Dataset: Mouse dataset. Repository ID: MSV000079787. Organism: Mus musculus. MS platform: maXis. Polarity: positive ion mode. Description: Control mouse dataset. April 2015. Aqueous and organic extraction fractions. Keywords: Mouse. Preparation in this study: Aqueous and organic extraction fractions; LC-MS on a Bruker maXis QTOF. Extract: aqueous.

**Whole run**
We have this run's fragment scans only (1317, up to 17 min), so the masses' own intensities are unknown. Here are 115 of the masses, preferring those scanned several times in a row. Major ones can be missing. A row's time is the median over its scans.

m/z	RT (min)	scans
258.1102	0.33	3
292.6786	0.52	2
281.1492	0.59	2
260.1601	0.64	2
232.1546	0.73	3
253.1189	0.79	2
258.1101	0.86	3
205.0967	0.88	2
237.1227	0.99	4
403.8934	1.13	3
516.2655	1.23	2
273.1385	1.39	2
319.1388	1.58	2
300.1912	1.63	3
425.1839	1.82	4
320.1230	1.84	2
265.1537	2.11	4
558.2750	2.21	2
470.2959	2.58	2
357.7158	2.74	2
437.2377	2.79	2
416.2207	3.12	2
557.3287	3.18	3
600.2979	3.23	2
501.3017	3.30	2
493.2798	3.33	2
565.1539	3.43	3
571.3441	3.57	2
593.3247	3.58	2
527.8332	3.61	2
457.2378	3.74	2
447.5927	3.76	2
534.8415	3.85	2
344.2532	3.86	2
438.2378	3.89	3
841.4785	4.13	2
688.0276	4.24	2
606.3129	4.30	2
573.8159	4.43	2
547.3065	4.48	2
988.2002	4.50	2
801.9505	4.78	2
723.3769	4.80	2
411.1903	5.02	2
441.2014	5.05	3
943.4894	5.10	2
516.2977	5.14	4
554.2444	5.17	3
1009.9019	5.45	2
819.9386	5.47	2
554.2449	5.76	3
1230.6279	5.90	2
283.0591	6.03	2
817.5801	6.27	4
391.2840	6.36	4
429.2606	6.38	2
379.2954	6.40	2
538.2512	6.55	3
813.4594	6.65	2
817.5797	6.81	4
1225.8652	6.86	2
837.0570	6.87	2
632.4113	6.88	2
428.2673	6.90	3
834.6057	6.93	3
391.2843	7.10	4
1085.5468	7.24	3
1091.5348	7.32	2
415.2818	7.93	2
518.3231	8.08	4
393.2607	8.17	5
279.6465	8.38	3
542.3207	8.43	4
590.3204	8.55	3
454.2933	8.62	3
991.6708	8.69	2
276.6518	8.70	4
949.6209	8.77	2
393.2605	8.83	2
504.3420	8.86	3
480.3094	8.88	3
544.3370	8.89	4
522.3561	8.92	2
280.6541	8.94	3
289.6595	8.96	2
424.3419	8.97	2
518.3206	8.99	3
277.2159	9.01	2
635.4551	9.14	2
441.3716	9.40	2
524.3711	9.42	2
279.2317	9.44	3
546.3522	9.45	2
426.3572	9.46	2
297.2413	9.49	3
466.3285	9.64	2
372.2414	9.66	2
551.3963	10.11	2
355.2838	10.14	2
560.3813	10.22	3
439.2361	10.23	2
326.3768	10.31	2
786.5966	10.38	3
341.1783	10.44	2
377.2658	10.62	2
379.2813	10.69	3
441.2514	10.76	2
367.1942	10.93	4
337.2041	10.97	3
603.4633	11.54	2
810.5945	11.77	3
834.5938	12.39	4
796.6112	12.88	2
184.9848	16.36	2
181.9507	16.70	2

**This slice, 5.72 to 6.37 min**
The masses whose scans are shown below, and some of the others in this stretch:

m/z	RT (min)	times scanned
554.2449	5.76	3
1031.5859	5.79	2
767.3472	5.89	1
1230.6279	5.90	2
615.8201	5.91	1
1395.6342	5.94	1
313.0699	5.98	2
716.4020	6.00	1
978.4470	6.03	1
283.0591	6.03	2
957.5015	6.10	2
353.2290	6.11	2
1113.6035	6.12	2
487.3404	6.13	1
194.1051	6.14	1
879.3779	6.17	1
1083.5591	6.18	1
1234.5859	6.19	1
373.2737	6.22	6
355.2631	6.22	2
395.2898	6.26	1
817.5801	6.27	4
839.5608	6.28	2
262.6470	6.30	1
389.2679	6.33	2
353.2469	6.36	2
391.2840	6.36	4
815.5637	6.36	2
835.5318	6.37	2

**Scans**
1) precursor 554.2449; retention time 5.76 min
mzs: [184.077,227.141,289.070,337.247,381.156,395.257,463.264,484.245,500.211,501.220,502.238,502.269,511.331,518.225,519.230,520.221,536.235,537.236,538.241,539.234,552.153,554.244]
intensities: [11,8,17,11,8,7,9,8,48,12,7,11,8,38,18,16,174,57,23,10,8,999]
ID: Neutral losses: H2O to 536.235, 2 H2O to 518.225, 3 H2O to 500.211.

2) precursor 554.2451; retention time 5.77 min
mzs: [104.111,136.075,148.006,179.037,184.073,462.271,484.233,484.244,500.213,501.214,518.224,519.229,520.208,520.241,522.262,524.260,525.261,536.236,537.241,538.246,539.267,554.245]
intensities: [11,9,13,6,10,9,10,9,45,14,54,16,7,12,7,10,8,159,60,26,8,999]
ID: Neutral losses: H2O to 536.236, 2 H2O to 518.224, 3 H2O to 500.213.

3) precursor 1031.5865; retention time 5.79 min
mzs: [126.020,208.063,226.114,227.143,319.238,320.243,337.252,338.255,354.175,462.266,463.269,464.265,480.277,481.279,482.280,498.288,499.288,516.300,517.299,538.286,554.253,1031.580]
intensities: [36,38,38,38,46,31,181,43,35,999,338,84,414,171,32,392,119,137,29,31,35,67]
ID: The ion is C52H91N2O14S2+.

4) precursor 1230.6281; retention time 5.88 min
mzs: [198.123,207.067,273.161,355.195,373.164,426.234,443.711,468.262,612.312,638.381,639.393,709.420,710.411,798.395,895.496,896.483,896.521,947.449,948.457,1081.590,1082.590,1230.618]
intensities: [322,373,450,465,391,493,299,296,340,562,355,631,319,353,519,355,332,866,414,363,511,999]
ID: Ion formula probably C55H88N15O15S+.

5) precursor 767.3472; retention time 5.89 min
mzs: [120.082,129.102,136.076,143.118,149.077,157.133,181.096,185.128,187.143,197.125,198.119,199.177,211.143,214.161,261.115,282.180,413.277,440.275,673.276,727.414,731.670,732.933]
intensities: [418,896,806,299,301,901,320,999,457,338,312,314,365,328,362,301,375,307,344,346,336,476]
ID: Fragments with one fitting formula: 143.118 C7H15N2O+.

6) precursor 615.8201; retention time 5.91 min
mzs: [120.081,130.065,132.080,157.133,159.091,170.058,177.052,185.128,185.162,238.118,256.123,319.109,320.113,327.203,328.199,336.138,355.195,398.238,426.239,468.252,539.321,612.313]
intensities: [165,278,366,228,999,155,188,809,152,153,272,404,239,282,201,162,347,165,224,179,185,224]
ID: Fragments with one fitting formula: 159.091 C10H11N2+, 132.080 C9H10N+, 130.065 C9H8N+. Commonly read as 159.091 (tryptophan immonium), 130.065 (indole methylene), though other structures fit.

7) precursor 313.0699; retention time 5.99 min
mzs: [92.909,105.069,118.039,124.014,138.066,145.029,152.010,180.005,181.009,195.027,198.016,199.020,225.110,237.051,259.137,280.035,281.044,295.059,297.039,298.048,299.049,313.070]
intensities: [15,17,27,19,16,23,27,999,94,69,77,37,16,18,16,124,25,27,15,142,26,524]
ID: C17H13O6+; most likely C17H12O6 as [M+H]+. No structure assigned.
Possible structures for C17H12O6 [M+H]+ (probability): 0.49 Betavulgarin, COc1c2c(cc3occ(-c4ccccc4O)c(=O)c13)OCO2; 0.51 other

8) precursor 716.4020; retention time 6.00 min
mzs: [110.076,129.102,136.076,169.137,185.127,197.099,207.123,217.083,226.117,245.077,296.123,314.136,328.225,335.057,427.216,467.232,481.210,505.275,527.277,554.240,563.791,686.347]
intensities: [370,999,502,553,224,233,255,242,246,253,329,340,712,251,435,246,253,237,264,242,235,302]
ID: Fragments with one fitting formula: 136.076 C8H10NO+. Commonly read as 136.076 (tyrosine immonium), though other structures fit.

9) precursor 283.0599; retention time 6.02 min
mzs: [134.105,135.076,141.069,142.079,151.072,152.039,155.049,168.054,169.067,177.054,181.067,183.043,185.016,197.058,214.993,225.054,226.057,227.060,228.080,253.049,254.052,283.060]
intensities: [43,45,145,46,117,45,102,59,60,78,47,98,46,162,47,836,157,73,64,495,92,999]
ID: Neutral losses: CH2O to 253.049. C16H11O5+; most likely C16H10O5 as [M+H]+. No structure assigned. Likely class: Isoflavonoids.
Possible structures for C16H10O5 [M+H]+ (probability): 0.27 Pseudobaptigenin, O=c1c(-c2ccc3c(c2)OCO3)coc2cc(O)ccc12; 0.04 3-(benzo[d][1,3]dioxol-5-yl)-7-hydroxy-2H-chromen-2-one, O=c1oc2cc(O)ccc2cc1-c1ccc2c(c1)OCO2; 0.69 other

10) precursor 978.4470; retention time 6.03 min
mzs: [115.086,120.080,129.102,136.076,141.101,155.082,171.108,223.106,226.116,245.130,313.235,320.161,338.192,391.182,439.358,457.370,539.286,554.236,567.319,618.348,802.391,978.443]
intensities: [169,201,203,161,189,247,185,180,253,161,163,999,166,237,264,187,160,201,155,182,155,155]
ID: Fragments with one fitting formula: 136.076 C8H10NO+, 115.086 C5H11N2O+. Commonly read as 136.076 (tyrosine immonium), though other structures fit.

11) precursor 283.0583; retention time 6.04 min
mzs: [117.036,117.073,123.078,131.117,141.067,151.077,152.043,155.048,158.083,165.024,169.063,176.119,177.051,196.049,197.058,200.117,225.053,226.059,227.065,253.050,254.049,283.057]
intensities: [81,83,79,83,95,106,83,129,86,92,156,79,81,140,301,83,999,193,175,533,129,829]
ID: Neutral losses: C3H2O3 to 197.058. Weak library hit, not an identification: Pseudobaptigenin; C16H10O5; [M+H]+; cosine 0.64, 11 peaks.

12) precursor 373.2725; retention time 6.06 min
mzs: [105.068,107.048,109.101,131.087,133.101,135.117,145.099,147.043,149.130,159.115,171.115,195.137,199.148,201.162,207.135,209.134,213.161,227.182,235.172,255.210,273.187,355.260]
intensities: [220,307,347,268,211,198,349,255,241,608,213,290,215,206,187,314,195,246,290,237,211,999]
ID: The ion is C24H37O3+. This scan alone may not settle the call. Much of the strong signal is not assigned to this ion.

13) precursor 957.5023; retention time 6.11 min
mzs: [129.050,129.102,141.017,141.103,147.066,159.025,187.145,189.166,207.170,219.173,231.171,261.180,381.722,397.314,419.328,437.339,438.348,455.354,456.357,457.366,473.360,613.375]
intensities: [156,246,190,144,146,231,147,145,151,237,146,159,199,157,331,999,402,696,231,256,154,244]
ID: Fragments with one fitting formula: 141.103 C7H13N2O+.

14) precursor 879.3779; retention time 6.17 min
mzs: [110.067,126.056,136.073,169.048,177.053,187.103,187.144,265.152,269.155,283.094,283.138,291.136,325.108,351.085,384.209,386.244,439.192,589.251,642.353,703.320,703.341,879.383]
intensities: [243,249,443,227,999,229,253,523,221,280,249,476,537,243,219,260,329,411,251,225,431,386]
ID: C48H55N4O12+; most likely C48H54N4O12 as [M+H]+. No structure assigned. This scan alone may not settle the call.

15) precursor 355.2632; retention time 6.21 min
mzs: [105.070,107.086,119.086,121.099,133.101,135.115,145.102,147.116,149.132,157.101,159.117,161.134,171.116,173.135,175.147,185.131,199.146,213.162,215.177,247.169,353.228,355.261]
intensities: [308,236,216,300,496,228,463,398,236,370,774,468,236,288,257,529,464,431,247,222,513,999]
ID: The ion is C24H35O2+. May be an in-source fragment.

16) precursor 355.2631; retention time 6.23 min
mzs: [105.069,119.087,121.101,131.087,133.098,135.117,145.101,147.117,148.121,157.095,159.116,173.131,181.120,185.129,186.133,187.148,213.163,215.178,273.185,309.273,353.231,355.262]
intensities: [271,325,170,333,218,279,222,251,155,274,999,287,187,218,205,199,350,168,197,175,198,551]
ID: The ion is C24H35O2+. Likely class: Steroids and steroid derivatives. May be an in-source fragment.

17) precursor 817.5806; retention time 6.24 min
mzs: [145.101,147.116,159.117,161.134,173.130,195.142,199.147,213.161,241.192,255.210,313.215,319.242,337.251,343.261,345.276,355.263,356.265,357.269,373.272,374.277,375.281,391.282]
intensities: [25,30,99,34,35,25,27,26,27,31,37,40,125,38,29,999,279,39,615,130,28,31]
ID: The ion is C48H81O10+.

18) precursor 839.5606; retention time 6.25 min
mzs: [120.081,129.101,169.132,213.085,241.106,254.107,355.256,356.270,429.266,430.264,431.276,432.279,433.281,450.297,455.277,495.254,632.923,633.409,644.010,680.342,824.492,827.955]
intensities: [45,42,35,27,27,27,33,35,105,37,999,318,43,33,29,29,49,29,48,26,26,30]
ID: The ion is C48H80NaO10+. Likely class: Steroids and steroid derivatives.

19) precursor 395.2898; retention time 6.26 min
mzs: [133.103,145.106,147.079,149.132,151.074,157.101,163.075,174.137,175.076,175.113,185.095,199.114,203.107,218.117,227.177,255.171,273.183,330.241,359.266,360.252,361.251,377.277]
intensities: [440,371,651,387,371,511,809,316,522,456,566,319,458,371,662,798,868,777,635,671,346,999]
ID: Neutral losses: H2O + NH3 to 360.252. Ion formula probably C22H39N2O4+.

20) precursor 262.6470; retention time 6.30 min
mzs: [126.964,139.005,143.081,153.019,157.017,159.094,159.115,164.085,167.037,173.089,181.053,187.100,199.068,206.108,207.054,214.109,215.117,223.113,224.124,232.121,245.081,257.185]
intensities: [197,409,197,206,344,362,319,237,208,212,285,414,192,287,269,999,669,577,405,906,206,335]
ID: No confident match or formula.

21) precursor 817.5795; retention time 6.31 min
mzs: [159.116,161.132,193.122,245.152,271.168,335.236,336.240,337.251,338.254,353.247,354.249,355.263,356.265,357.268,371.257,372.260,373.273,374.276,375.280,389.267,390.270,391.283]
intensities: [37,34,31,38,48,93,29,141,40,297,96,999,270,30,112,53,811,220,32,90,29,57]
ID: The ion is C48H81O10+.

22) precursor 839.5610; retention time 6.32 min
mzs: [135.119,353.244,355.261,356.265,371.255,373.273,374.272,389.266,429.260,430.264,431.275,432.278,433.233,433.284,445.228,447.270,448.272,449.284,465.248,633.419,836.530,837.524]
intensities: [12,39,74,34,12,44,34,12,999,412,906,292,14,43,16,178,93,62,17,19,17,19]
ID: The ion is C48H80NaO10+. Likely class: Steroids and steroid derivatives.

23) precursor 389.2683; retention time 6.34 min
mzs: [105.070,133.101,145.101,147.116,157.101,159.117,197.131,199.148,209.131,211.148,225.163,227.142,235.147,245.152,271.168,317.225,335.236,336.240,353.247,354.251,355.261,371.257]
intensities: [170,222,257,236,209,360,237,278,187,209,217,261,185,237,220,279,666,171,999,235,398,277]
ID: The ion is C24H37O4+.

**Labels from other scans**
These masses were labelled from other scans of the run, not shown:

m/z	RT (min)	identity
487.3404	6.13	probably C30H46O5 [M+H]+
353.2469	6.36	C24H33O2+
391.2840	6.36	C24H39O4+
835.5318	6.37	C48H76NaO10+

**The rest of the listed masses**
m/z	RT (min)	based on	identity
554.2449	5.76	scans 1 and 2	unassigned
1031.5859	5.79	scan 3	C52H91N2O14S2+
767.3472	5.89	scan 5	unassigned
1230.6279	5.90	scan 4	tentatively C55H88N15O15S+
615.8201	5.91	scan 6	unassigned
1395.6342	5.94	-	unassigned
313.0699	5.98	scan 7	probably C17H12O6 [M+H]+
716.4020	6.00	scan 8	unassigned
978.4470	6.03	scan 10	unassigned
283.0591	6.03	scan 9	probably C16H10O5 [M+H]+
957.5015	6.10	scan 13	unassigned
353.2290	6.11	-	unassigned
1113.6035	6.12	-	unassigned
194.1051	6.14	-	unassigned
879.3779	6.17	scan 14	probably C48H54N4O12 [M+H]+
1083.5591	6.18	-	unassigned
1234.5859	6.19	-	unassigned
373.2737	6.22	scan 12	probably C24H37O3+ (the spectrum may be mixed)
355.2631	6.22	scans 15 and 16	probably C24H35O2+
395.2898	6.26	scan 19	tentatively C22H39N2O4+
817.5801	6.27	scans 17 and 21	C48H81O10+
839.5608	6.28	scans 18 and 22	C48H80NaO10+
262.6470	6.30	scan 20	unassigned
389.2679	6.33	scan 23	C24H37O4+
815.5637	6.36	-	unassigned